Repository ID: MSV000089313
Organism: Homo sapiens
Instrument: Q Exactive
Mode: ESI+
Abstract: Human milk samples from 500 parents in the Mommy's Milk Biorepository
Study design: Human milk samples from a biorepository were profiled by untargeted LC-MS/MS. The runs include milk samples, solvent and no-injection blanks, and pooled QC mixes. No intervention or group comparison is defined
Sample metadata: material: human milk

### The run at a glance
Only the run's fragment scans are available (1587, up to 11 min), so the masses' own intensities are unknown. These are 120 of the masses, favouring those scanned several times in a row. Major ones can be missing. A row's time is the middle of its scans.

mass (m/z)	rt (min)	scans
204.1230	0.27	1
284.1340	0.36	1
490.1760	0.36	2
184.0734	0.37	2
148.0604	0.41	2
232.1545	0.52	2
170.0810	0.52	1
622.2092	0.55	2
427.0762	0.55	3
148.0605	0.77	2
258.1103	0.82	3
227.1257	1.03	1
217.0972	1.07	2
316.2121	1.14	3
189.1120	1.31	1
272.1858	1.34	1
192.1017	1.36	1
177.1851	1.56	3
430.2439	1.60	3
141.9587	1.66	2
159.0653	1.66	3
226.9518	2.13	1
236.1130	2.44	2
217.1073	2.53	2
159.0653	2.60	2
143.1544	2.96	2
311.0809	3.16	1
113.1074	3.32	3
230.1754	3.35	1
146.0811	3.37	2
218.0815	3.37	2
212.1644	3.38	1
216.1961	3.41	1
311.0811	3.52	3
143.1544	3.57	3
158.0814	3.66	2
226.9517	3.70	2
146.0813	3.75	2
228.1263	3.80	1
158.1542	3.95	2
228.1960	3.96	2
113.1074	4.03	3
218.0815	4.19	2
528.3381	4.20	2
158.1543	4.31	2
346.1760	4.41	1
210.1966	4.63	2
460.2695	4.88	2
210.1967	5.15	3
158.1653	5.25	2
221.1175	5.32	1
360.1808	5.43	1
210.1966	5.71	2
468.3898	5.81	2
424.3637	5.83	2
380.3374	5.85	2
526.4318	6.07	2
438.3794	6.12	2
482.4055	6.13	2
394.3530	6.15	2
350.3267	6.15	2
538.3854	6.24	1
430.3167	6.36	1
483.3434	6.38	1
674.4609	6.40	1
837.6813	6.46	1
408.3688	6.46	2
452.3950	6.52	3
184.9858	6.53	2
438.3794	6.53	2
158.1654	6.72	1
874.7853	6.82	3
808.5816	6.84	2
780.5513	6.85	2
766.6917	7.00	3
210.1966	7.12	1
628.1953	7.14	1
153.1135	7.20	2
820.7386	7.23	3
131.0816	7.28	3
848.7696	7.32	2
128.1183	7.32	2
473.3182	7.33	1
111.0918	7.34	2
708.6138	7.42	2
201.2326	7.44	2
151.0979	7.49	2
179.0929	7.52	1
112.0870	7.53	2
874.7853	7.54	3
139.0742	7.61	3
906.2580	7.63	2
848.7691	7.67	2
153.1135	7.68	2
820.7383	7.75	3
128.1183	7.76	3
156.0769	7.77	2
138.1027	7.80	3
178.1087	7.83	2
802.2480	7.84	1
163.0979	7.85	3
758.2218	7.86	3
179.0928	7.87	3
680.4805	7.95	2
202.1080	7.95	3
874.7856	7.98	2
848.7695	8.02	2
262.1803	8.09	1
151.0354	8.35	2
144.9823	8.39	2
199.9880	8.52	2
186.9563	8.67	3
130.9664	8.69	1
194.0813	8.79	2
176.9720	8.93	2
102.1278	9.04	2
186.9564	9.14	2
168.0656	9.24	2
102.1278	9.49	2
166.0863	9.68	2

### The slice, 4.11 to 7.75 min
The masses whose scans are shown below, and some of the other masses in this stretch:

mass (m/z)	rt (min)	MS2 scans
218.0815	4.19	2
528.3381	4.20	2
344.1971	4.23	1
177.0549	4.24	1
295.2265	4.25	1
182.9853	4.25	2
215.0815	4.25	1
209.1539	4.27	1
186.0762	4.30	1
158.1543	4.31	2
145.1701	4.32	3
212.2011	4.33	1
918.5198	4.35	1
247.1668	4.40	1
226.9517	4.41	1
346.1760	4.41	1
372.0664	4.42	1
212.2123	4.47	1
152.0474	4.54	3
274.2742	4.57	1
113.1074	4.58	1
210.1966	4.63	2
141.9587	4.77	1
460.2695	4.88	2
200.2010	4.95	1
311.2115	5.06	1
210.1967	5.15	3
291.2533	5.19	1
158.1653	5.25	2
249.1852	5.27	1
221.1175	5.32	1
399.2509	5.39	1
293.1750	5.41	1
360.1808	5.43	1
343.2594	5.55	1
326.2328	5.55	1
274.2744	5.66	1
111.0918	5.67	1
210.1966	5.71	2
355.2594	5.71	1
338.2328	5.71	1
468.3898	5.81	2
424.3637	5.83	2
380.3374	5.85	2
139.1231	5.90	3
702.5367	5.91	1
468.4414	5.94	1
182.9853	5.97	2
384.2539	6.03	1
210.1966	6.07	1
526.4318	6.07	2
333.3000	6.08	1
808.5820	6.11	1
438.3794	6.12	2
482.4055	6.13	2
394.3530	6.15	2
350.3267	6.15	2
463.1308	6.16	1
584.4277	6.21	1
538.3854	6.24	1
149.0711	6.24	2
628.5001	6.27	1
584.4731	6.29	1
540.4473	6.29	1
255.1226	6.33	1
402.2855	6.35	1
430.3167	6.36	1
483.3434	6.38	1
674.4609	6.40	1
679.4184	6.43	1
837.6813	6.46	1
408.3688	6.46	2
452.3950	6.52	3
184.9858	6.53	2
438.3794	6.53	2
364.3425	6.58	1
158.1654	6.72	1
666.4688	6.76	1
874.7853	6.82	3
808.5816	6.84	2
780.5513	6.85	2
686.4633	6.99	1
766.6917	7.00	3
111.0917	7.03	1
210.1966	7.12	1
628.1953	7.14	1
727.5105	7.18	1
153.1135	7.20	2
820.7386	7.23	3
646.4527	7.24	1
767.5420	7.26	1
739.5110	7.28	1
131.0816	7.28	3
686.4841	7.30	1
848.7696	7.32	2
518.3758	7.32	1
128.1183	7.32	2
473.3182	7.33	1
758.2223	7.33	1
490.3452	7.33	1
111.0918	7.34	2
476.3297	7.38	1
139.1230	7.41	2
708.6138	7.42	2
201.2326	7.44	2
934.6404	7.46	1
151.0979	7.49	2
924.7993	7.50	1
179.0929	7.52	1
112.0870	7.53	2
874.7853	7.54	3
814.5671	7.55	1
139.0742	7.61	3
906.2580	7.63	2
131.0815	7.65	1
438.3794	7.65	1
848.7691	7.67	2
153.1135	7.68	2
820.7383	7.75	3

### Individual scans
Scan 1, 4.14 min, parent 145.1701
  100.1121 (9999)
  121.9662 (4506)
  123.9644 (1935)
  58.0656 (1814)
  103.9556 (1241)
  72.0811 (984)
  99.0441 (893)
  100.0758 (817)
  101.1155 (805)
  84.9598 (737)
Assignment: C8H21N2+; most likely C8H20N2 as [M+H]+. No structure assigned. Likely class: Organonitrogen compounds.
Chance of each structure for C8H20N2 [M+H]+: N,N'-diethylbutane-1,4-diamine, CCNCCCCNCC: 0.32 | other: 0.68
Peaks: 100.1121 C6H14N+ loss of C2H7N | 72.0811 C4H10N+ loss of C4H11N | 58.0656 C3H8N+ loss of C5H13N

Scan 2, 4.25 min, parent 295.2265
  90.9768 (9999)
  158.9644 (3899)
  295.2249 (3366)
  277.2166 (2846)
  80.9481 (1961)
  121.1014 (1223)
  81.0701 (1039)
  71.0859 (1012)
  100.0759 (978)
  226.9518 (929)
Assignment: C18H31O3+; most likely C18H30O3 as [M+H]+. No structure assigned. Much of the strong signal is not assigned to this ion.

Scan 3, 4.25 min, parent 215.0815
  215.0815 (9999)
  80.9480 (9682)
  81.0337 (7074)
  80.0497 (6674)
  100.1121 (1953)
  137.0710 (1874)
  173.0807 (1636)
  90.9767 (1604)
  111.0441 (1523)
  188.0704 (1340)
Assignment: Composition C12H11N2O2+; not identified further. This scan alone may not settle the call.

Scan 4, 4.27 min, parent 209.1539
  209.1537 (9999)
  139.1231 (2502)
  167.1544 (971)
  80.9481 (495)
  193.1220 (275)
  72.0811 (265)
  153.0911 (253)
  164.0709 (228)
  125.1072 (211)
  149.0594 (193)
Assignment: Best ion formula, uncertain: C13H21O2+.

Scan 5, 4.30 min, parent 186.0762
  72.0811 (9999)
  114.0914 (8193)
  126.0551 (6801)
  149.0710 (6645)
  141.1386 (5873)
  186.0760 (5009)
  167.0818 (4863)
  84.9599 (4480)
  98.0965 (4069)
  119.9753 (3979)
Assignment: Best ion formula, uncertain: C8H12NO4+.

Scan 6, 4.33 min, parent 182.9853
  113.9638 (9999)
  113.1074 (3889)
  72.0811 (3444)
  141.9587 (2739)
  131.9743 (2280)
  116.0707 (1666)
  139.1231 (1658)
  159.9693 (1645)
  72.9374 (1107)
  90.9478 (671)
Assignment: Reads as inorganic or metal-containing ion.

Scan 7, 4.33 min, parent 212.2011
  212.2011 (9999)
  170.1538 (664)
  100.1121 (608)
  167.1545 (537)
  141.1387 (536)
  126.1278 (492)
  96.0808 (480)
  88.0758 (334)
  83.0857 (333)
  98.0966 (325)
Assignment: [M+H]+ of C13H25NO, probably N-Ethyl-4-menthane-3-carboxamide, CCNC(=O)C1CC(C)CCC1C(C)C.
Chance of each structure for C13H25NO [M+H]+: N-Ethyl-4-menthane-3-carboxamide, CCNC(=O)C1CC(C)CCC1C(C)C: 0.73 | N,N,5-trimethyl-2-propan-2-ylcyclohexane-1-carboxamide, CC1CCC(C(C)C)C(C(=O)N(C)C)C1: 0.04 | other: 0.23
Peaks: 212.2011 C13H26NO+ precursor | 170.1538 C10H20NO+ loss of C3H6 | 126.1278 C8H16N+ loss of C5H10O | 100.1121 C6H14N+ | 98.0966 C6H12N+ | 96.0808 C6H10N+ | 88.0758 C4H10NO+ | 83.0857 C6H11+

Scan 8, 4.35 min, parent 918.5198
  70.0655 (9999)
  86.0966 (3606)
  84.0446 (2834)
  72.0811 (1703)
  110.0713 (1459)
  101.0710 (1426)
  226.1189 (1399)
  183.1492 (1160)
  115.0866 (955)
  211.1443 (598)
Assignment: Fragments with one fitting formula: 115.0866 C5H11N2O+, 110.0713 C5H8N3+, 101.0710 C4H9N2O+, 86.0966 C5H12N+, 84.0446 C4H6NO+, 72.0811 C4H10N+, 70.0655 C4H8N+. Often a marker: 86.0966 (leucine or isoleucine immonium), 84.0446 (glutamate or glutamine fragment), 70.0655 (proline immonium); isomers are possible. Formula: undetermined. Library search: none.

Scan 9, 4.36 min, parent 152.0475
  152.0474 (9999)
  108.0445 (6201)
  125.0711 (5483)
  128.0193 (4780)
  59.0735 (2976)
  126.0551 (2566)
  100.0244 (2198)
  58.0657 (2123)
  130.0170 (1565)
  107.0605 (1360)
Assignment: Best ion formula, uncertain: C6H11KNO+. This ion alone may not settle the call. Much of the strong signal is not assigned to this ion.

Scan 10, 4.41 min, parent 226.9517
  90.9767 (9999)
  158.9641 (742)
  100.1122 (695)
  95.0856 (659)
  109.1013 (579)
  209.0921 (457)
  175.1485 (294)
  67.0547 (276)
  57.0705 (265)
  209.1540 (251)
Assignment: Reads as salt cluster ion.

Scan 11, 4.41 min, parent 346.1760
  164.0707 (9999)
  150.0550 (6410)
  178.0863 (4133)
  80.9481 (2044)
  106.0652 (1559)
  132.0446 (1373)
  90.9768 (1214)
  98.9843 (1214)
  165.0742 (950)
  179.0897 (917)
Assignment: [M+NH4]+ of C18H20N2O4, probably CCOC(=O)Nc1ccc(Cc2ccc(NC(=O)OC)cc2)cc1. Likely class: Benzene and substituted derivatives.
Chance of each structure for C18H20N2O4 [M+NH4]+: CCOC(=O)Nc1ccc(Cc2ccc(NC(=O)OC)cc2)cc1: 0.74 | other: 0.26
Peaks: 178.0863 C10H12NO2+ (piece *Cc1ccc(NC(=O)OCC)cc1) | 164.0707 C9H10NO2+ | 150.0550 C8H8NO2+ (piece *c1ccc(NC(=O)OC)cc1) | 132.0446 C8H6NO+ | 106.0652 C7H8N+

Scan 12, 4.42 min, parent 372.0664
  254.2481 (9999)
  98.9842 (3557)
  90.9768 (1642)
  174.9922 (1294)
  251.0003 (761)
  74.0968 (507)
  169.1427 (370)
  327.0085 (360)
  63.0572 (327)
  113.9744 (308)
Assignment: Reads as inorganic or metal-containing ion. This scan alone may not settle the call.

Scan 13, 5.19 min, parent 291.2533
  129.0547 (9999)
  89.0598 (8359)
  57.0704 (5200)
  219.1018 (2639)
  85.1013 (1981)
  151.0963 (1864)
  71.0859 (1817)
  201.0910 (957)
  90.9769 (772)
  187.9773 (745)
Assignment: Composition C16H35O4+; not identified further. Likely class: Organooxygen compounds.
Peaks: 151.0963 C6H15O4+ | 85.1013 C6H13+ | 71.0859 C5H11+ | 57.0704 C4H9+

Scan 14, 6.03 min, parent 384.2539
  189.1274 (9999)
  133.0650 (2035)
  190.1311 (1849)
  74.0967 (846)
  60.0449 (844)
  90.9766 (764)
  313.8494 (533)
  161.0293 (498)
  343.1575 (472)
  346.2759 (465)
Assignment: C24H34NO3+; most likely C24H30O3 as [M+NH4]+. No structure assigned.
Peaks: 189.1274 C13H17O+ | 133.0650 C9H9O+

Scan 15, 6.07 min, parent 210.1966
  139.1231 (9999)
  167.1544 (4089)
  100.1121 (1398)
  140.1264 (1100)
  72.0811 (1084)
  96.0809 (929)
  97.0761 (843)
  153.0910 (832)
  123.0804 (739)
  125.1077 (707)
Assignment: Best ion formula, uncertain: C12H24N3+.
Peaks: 167.1544 C10H19N2+ loss of C2H5N | 139.1231 C8H15N2+ loss of C4H9N | 125.1077 C7H13N2+ loss of C5H11N | 100.1121 C6H14N+ | 97.0761 C5H9N2+ | 96.0809 C6H10N+ | 72.0811 C4H10N+

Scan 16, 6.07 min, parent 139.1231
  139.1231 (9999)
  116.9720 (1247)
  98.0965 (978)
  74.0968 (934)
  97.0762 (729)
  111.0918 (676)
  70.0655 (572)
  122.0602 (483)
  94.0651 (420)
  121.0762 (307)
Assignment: Best ion formula, uncertain: C8H15N2+.
Peaks: 139.1231 C8H15N2+ precursor | 111.0918 C6H11N2+ loss of C2H4 | 98.0965 C6H12N+ loss of C2H3N | 97.0762 C5H9N2+ loss of C3H6 | 94.0651 C6H8N+ loss of C2H7N | 74.0968 C4H12N+ loss of C4H3N | 70.0655 C4H8N+ loss of C4H7N

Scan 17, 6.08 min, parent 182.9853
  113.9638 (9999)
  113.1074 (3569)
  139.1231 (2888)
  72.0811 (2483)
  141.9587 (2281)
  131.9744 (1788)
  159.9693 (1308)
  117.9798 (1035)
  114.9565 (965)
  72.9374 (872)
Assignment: Reads as inorganic or metal-containing ion.

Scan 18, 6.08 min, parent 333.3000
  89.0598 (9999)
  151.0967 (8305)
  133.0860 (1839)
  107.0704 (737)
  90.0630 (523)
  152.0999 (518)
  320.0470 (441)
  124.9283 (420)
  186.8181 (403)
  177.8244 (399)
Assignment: Tentatively 2-[2-(2-tridecoxyethoxy)ethoxy]ethanol, CCCCCCCCCCCCCOCCOCCOCCO or a related isomer (C19H40O4, [M+H]+). Likely class: Organooxygen compounds.
Peaks: 151.0967 C6H15O4+ | 107.0704 C4H11O3+

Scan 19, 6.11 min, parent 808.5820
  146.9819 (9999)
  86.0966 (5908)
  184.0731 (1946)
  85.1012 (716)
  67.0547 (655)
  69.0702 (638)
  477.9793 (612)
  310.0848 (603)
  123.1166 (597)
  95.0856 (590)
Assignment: C44H84NNaO8P+; most likely C44H84NO8P as [M+Na]+. No structure assigned. Likely class: Glycerophospholipids.
Peaks: 146.9819 C2H5NaO4P+ | 123.1166 C9H15+ | 95.0856 C7H11+ | 86.0966 C5H12N+ | 85.1012 C6H13+ | 69.0702 C5H9+ | 67.0547 C5H7+

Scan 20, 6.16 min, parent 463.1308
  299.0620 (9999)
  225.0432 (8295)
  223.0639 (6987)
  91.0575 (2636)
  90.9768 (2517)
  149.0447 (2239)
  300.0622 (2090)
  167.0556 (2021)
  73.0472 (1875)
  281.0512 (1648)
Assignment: Fragments with one fitting formula: 149.0447 C5H9O5+. Formula: undetermined. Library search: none.

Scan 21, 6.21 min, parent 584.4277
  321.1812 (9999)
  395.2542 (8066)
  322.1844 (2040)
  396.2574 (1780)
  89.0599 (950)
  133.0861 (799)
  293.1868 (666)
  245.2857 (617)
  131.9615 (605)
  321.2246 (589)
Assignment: Fragments with one fitting formula: 133.0861 C6H13O3+, 89.0599 C4H9O2+. Formula: undetermined. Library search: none.

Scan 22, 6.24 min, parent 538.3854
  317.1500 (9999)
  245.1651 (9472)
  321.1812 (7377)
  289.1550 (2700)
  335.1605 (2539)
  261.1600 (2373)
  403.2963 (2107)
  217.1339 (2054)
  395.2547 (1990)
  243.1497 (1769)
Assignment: Candidate ion formulas, none certain: C29H52N3O6+, score 0.26. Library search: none.

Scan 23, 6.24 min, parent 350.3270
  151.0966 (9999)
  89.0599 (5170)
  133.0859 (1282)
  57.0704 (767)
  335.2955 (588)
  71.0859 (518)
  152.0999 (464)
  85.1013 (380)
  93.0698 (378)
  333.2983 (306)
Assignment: Appears at about the same time as scan 18, and the two masses fit one molecule, C19H40O4, as [M+H]+ there and [M+NH4]+ here. Tentatively 2-[2-(2-tridecoxyethoxy)ethoxy]ethanol, CCCCCCCCCCCCCOCCOCCOCCO or a related isomer (C19H40O4, [M+NH4]+). Likely class: Organooxygen compounds.
Peaks: 151.0966 C6H15O4+ | 71.0859 C5H11+ | 57.0704 C4H9+

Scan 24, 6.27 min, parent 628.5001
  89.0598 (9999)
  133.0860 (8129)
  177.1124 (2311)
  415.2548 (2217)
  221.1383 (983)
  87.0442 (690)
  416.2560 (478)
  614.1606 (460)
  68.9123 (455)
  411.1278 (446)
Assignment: Tentatively CCCCCCCCCCCCCCOCCOCCOCCOCCOCCOCCOCCOCCOCCO or a related isomer (C32H66O10, [M+NH4]+). Likely class: Organooxygen compounds.
Peaks: 415.2548 C18H39O10+ | 221.1383 C10H21O5+ | 177.1124 C8H17O4+ | 133.0860 C6H13O3+ | 89.0598 C4H9O2+ | 87.0442 C4H7O2+

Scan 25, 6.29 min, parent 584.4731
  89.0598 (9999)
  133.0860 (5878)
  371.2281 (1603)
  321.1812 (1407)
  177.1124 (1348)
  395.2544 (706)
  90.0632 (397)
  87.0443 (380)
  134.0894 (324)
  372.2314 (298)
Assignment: Tentatively CCCCCCCCCCCCCCOCCOCCOCCOCCOCCOCCOCCOCCO or a related isomer (C30H62O9, [M+NH4]+). Likely class: Organooxygen compounds.
Peaks: 371.2281 C16H35O9+ | 177.1124 C8H17O4+ | 133.0860 C6H13O3+ | 89.0598 C4H9O2+

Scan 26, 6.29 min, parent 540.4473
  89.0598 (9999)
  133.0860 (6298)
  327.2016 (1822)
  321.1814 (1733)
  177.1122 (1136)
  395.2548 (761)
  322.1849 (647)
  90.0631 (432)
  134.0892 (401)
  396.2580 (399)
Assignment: Tentatively CCCCCCCCCCCCCCOCCOCCOCCOCCOCCOCCOCCO or a related isomer (C28H58O8, [M+NH4]+). Likely class: Organooxygen compounds.
Peaks: 327.2016 C14H31O8+

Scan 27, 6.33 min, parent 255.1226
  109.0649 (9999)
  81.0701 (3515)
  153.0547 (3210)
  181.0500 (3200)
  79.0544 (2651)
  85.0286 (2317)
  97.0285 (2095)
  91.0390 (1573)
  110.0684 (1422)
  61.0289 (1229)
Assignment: Best ion formula, uncertain: C13H19O5+.
Chance of each structure for C13H18O5 [M+H]+: diethyl 4-methyl-6-oxocyclohex-4-ene-1,3-dicarboxylate, CCOC(=O)C1CC(C(=O)OCC)C(C)=CC1=O: 0.14 | diethyl 2-oxabicyclo[2.2.2]oct-5-ene-3,3-dicarboxylate, CCOC(=O)C1(C(=O)OCC)OC2C=CC1CC2: 0.04 | C=CCOC(=O)C1(CCOC(C)=O)CCCC1=O: 0.04 | other: 0.78
Peaks: 181.0500 C9H9O4+ loss of C4H10O | 153.0547 C8H9O3+ | 109.0649 C7H9O+ | 97.0285 C5H5O2+ | 91.0390 C3H7O3+ | 85.0286 C4H5O2+ | 81.0701 C6H9+ | 79.0544 C6H7+ | 61.0289 C2H5O2+

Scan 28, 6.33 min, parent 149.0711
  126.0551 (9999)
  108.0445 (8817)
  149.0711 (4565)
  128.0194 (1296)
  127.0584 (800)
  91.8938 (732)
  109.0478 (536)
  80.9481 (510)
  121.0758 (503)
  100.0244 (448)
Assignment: Composition C8H9N2O+; not identified further.

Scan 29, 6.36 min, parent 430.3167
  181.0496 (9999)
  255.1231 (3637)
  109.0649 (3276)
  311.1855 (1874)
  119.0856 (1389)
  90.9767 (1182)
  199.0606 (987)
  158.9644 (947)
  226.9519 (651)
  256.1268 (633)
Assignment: Fragments with one fitting formula: 119.0856 C9H11+, 109.0649 C7H9O+. Formula: undetermined. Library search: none.

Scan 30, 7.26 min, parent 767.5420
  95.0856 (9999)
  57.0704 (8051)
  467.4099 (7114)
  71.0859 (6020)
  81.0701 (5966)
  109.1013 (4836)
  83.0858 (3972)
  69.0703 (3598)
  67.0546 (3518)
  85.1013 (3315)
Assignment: Fragments with one fitting formula: 109.1013 C8H13+, 95.0856 C7H11+, 85.1013 C6H13+, 83.0858 C6H11+, 81.0701 C6H9+, 71.0859 C5H11+, 69.0703 C5H9+, 67.0546 C5H7+, 57.0704 C4H9+. Formula: undetermined. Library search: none.

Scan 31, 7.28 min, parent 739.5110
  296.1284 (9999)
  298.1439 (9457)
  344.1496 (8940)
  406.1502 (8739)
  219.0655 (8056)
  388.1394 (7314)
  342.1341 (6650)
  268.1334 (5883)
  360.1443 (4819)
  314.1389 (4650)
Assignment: Candidate ion formulas, none certain: C40H71N2O10+, score 0.58. Under C40H71N2O10+: assigned ions: 406.1502 C20H24NO8+, 388.1394 C20H22NO7+, 360.1443 C19H22NO6+, 344.1496 C19H22NO5+, 342.1341 C19H20NO5+, 314.1389 C18H20NO4+, 298.1439 C18H20NO3+, 296.1284 C18H18NO3+, 268.1334 C17H18NO2+, 219.0655 C12H11O4+. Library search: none.

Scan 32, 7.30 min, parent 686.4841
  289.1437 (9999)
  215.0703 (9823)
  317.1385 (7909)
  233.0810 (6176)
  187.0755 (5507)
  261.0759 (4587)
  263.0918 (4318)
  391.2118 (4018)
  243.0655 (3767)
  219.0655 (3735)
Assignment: Best ion formula, uncertain: C37H68NO10+. This scan alone may not settle the call.
Peaks: 317.1385 C18H21O5+ | 289.1437 C17H21O4+ | 263.0918 C14H15O5+ | 261.0759 C14H13O5+ | 243.0655 C14H11O4+ | 233.0810 C13H13O4+ | 219.0655 C12H11O4+ | 215.0703 C13H11O3+ | 187.0755 C12H11O2+

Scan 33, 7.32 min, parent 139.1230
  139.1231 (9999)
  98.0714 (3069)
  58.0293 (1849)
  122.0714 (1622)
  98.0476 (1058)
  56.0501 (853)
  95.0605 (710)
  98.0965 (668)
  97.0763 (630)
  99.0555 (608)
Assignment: Best ion formula, uncertain: C8H15N2+. This scan alone may not settle the call.

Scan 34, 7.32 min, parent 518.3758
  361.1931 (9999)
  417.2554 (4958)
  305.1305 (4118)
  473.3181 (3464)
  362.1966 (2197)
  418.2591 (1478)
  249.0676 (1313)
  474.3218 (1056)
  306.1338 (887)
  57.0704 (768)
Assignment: Precursor loses C2H7N to 473.3181. Fragments with one fitting formula: 57.0704 C4H9+. Candidate ion formulas, none certain: C31H53NO3P+, score 0.18. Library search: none.

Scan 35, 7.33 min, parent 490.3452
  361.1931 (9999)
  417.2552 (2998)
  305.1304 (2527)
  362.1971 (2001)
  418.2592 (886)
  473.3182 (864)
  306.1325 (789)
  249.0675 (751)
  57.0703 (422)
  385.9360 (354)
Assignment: Best ion formula, uncertain: C29H49NO3P+.
Chance of each structure for C29H45O3P [M+NH4]+: CC(C)(C)c1ccc(OP(C)(=O)Oc2ccc(C(C)(C)C)cc2C(C)(C)C)c(C(C)(C)C)c1: 0.24 | bis(2,4-ditert-butylphenyl) methyl phosphite, COP(Oc1ccc(C(C)(C)C)cc1C(C)(C)C)Oc1ccc(C(C)(C)C)cc1C(C)(C)C: 0.07 | other: 0.69
Peaks: 473.3182 C29H46O3P+ loss of NH3 | 417.2552 C25H38O3P+ loss of C4H11N | 361.1931 C21H30O3P+ | 305.1304 C17H22O3P+ | 249.0675 C13H14O3P+ | 57.0703 C4H9+

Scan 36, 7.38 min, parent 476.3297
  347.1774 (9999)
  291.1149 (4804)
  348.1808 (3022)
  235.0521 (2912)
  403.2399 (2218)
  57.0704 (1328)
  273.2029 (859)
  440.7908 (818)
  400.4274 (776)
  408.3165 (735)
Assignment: Tentatively bis(2,4-ditert-butylphenyl) hydrogen phosphite, CC(C)(C)c1ccc(OP(O)Oc2ccc(C(C)(C)C)cc2C(C)(C)C)c(C(C)(C)C)c1 (C28H43O3P, [M+NH4]+). Likely class: Benzene and substituted derivatives.
Chance of each structure for C28H43O3P [M+NH4]+: bis(2,4-ditert-butylphenyl) hydrogen phosphite, CC(C)(C)c1ccc(OP(O)Oc2ccc(C(C)(C)C)cc2C(C)(C)C)c(C(C)(C)C)c1: 0.56 | other: 0.44
Peaks: 403.2399 C24H36O3P+ loss of C4H11N | 347.1774 C20H28O3P+ | 291.1149 C16H20O3P+ | 235.0521 C12H12O3P+ | 57.0704 C4H9+

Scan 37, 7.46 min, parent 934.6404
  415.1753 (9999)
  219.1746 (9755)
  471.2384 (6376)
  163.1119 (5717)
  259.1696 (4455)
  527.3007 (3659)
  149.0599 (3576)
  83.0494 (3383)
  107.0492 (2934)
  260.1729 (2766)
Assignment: Tentatively CC(C)(C)c1cc(CCC(=O)OCC(CO)(COC(=O)CCc2cc(C(C)(C)C)c(O)c(C(C)(C)C)c2)COC(=O)CCc2cc(C(C)(C)C)c(O)c(C(C)(C)C)c2)cc(C(C)(C)C)c1O (C56H84O10, [M+NH4]+). Likely class: Benzene and substituted derivatives.
Chance of each structure for C56H84O10 [M+NH4]+: CC(C)(C)c1cc(CCC(=O)OCC(CO)(COC(=O)CCc2cc(C(C)(C)C)c(O)c(C(C)(C)C)c2)COC(=O)CCc2cc(C(C)(C)C)c(O)c(C(C)(C)C)c2)cc(C(C)(C)C)c1O: 0.68 | other: 0.32
Peaks: 527.3007 C31H43O7+ | 471.2384 C27H35O7+ | 415.1753 C23H27O7+ | 259.1696 C17H23O2+ | 219.1746 C15H23O+ | 163.1119 C11H15O+ | 149.0599 C9H9O2+ | 107.0492 C7H7O+ | 83.0494 C5H7O+

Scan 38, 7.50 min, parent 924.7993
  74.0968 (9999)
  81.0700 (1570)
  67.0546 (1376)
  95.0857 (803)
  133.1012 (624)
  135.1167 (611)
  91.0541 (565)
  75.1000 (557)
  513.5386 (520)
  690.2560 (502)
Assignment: Best ion formula, uncertain: C59H106NO6+. This scan alone may not settle the call.
Peaks: 513.5386 C37H69+ | 135.1167 C10H15+ | 133.1012 C10H13+ | 95.0857 C7H11+ | 91.0541 C7H7+ | 81.0700 C6H9+ | 67.0546 C5H7+

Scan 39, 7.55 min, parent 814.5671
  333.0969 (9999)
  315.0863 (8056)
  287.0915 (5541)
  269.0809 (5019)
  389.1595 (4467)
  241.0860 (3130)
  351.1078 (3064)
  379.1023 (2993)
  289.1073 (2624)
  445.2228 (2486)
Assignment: Formula: undetermined. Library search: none.

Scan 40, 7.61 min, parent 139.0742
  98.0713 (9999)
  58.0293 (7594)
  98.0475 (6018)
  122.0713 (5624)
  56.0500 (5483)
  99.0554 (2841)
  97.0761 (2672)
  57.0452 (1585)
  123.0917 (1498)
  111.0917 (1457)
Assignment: Fragments with one fitting formula: 122.0713 C6H8N3+, 99.0554 C4H7N2O+, 98.0713 C4H8N3+, 97.0761 C5H9N2+. Formula: undetermined. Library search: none.

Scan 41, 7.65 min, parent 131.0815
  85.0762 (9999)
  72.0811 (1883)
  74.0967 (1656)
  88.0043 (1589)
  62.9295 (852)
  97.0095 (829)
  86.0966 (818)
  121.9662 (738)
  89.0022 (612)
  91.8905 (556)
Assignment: C5H11N2O2+; most likely C5H10N2O2 as [M+H]+. No structure assigned. Likely class: Carboxylic acids and derivatives. This scan alone may not settle the call.
Chance of each structure for C5H10N2O2 [M+H]+: O=C(O)C1CCCNN1: 0.13 | 5-methylpyrazolidine-3-carboxylic acid, CC1CC(C(=O)O)NN1: 0.11 | piperazine-2-carboxylic acid, O=C(O)C1CNCCN1: 0.07 | 1-amino-l-proline, NN1CCCC1C(=O)O: 0.05 | other: 0.64
Peaks: 85.0762 C4H9N2+ loss of CH2O2 | 72.0811 C4H10N+ loss of CHNO2

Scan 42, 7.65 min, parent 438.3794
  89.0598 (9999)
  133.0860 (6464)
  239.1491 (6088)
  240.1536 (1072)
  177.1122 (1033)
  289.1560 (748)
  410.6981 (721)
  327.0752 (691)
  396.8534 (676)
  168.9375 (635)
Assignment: C23H52NO6+; most likely C23H48O6 as [M+NH4]+. No structure assigned. Likely class: Organooxygen compounds.
Chance of each structure for C23H48O6 [M+NH4]+: 2-[2-[2-[2-(2-tridecoxyethoxy)ethoxy]ethoxy]ethoxy]ethanol, CCCCCCCCCCCCCOCCOCCOCCOCCOCCO: 0.13 | CCCCCCCCCCCC(C)OCCOCCOCCOCCOCCO (in silico): 0.08 | CCCCCCCC(CCCCC)OCCOCCOCCOCCOCCO: 0.03 | other: 0.76
Peaks: 239.1491 C10H23O6+

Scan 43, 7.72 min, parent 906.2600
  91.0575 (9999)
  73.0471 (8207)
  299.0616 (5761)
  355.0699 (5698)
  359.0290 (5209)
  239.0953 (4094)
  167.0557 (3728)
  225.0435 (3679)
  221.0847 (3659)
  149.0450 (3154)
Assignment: Fragments with one fitting formula: 149.0450 C5H9O5+. Formula: undetermined. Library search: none.

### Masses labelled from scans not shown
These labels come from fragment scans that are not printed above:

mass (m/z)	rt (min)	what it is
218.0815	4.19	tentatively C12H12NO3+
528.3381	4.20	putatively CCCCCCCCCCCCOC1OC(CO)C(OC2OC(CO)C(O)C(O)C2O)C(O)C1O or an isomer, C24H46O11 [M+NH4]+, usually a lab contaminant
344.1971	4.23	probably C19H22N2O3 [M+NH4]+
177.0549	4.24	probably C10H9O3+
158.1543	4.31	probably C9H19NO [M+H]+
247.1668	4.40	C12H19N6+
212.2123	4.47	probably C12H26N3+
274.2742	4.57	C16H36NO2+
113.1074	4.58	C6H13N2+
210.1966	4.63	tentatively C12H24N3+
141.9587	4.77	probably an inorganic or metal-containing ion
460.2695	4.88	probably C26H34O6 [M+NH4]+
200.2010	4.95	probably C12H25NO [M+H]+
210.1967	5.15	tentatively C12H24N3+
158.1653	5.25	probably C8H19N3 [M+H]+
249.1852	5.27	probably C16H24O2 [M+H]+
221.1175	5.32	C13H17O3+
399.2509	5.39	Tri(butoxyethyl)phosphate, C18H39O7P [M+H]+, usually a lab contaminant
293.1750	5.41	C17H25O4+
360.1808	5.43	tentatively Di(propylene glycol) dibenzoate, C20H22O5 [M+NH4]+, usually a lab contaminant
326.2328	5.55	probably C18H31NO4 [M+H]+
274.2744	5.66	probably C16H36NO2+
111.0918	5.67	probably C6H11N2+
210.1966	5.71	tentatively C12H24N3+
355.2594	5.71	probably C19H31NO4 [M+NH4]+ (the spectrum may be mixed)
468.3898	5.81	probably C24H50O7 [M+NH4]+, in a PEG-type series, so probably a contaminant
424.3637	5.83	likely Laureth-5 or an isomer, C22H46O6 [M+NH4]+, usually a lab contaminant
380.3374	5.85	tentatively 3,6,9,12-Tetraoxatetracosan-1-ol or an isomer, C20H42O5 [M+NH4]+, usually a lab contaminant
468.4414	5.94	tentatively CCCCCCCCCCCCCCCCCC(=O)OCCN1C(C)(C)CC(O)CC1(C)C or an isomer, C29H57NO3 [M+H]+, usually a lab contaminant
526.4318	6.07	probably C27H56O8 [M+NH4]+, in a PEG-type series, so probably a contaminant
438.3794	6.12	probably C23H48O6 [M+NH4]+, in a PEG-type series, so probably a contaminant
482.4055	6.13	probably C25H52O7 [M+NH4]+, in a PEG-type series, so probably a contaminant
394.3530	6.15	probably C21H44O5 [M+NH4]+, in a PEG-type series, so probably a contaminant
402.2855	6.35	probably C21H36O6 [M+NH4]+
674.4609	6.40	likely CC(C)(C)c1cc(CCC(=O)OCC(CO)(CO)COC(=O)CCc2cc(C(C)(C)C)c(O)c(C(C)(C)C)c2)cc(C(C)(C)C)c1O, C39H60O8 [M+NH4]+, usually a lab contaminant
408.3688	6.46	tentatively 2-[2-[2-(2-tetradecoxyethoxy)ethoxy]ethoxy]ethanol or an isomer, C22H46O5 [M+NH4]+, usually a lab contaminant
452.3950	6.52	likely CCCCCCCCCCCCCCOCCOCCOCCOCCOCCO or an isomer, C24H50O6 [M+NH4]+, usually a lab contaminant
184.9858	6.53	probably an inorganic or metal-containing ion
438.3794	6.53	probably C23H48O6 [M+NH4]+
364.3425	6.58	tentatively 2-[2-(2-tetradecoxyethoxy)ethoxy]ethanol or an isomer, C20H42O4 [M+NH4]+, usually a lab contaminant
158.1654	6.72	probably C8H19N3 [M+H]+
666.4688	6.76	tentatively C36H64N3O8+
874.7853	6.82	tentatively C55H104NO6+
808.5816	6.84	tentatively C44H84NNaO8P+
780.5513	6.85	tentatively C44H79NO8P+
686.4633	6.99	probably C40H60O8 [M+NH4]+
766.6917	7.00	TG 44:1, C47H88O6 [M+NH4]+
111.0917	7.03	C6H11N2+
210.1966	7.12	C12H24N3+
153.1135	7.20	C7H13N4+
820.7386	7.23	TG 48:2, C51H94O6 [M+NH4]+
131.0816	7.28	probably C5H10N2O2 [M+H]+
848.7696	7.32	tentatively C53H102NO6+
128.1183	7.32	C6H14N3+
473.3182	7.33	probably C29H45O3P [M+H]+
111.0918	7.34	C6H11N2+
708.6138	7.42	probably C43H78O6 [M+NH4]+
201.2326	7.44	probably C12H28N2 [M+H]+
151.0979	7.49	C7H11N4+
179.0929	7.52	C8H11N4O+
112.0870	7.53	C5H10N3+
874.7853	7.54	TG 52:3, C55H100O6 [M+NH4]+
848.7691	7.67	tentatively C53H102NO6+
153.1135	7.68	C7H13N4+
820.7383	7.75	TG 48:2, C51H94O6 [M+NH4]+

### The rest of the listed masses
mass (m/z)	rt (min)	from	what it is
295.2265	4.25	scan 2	probably C18H30O3 [M+H]+ (the spectrum may be mixed)
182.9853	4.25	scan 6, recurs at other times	probably an inorganic or metal-containing ion (perhaps background, or a peak's tail)
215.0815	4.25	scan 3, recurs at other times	probably C12H11N2O2+ (perhaps background, or a peak's tail)
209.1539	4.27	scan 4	tentatively C13H21O2+
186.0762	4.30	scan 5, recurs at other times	tentatively C8H12NO4+ (perhaps background, or a peak's tail)
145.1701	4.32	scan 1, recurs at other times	probably C8H20N2 [M+H]+ (perhaps background, or a peak's tail)
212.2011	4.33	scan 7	likely N-Ethyl-4-menthane-3-carboxamide, C13H25NO [M+H]+
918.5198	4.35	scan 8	not assigned
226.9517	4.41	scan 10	probably a salt cluster ion
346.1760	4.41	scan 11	likely CCOC(=O)Nc1ccc(Cc2ccc(NC(=O)OC)cc2)cc1, C18H20N2O4 [M+NH4]+
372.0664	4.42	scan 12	probably an inorganic or metal-containing ion
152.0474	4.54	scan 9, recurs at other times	tentatively C6H11KNO+ (the spectrum may be mixed) (perhaps background, or a peak's tail)
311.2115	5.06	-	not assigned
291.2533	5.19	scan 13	C16H35O4+
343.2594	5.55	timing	probably [M+NH4]+ of the molecule that gives 326.2328 (C18H31NO4)
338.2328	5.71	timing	probably [M+H]+ of the molecule that gives 355.2594 (C19H31NO4)
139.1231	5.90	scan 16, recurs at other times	tentatively C8H15N2+ (perhaps background, or a peak's tail)
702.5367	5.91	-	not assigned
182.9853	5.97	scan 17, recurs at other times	probably an inorganic or metal-containing ion (perhaps background, or a peak's tail)
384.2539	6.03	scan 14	probably C24H30O3 [M+NH4]+
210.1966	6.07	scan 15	tentatively C12H24N3+
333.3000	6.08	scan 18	tentatively 2-[2-(2-tridecoxyethoxy)ethoxy]ethanol or an isomer, C19H40O4 [M+H]+, usually a lab contaminant
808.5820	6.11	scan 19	probably C44H84NO8P [M+Na]+
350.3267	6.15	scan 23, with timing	probably [M+NH4]+ of the molecule that gives 333.3000 (tentatively 2-[2-(2-tridecoxyethoxy)ethoxy]ethanol or an isomer), usually a lab contaminant
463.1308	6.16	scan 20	not assigned
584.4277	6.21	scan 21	not assigned
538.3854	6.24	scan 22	not assigned
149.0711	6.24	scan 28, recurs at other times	probably C8H9N2O+ (perhaps background, or a peak's tail)
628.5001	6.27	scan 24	tentatively CCCCCCCCCCCCCCOCCOCCOCCOCCOCCOCCOCCOCCOCCO or an isomer, C32H66O10 [M+NH4]+, usually a lab contaminant
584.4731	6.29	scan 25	tentatively CCCCCCCCCCCCCCOCCOCCOCCOCCOCCOCCOCCOCCO or an isomer, C30H62O9 [M+NH4]+, usually a lab contaminant
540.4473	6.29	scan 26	tentatively CCCCCCCCCCCCCCOCCOCCOCCOCCOCCOCCOCCO or an isomer, C28H58O8 [M+NH4]+, usually a lab contaminant
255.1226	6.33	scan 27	tentatively C13H19O5+
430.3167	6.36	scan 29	not assigned
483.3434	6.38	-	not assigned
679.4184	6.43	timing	probably [M+Na]+ of the molecule that gives 674.4609 (C39H60O8), usually a lab contaminant
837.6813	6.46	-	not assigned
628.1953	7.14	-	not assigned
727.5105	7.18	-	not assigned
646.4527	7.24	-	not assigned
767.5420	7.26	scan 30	not assigned
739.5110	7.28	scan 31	not assigned
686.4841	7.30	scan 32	tentatively C37H68NO10+
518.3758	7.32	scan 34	not assigned
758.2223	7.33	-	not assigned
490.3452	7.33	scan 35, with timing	probably [M+NH4]+ of the molecule that gives 473.3182 (C29H45O3P)
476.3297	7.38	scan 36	tentatively bis(2,4-ditert-butylphenyl) hydrogen phosphite, C28H43O3P [M+NH4]+, usually a lab contaminant
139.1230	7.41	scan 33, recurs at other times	tentatively C8H15N2+ (perhaps background, or a peak's tail)
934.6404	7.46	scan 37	tentatively CC(C)(C)c1cc(CCC(=O)OCC(CO)(COC(=O)CCc2cc(C(C)(C)C)c(O)c(C(C)(C)C)c2)COC(=O)CCc2cc(C(C)(C)C)c(O)c(C(C)(C)C)c2)cc(C(C)(C)C)c1O, C56H84O10 [M+NH4]+, usually a lab contaminant
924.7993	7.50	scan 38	tentatively C59H106NO6+
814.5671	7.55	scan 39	not assigned
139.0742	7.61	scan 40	not assigned
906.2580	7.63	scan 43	not assigned
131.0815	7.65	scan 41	probably C5H10N2O2 [M+H]+
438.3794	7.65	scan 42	probably C23H48O6 [M+NH4]+

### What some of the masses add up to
- At 5.55 min, 2 masses probably come from one molecule, C18H31NO4: 326.2328 [M+H]+ and 343.2594 [M+NH4]+.
- At 5.71 min, 2 masses probably come from one molecule, C19H31NO4: 355.2594 [M+NH4]+ and 338.2328 [M+H]+.
- At 6.08 min, 2 masses probably come from one molecule, tentatively 2-[2-(2-tridecoxyethoxy)ethoxy]ethanol or an isomer (C19H40O4), usually a lab contaminant: 333.3000 [M+H]+ and 350.3267 [M+NH4]+.
- At 6.40 min, 2 masses probably come from one molecule, likely CC(C)(C)c1cc(CCC(=O)OCC(CO)(CO)COC(=O)CCc2cc(C(C)(C)C)c(O)c(C(C)(C)C)c2)cc(C(C)(C)C)c1O (C39H60O8), usually a lab contaminant: 674.4609 [M+NH4]+ and 679.4184 [M+Na]+.
- At 7.33 min, 2 masses probably come from one molecule, C29H45O3P: 473.3182 [M+H]+ and 490.3452 [M+NH4]+.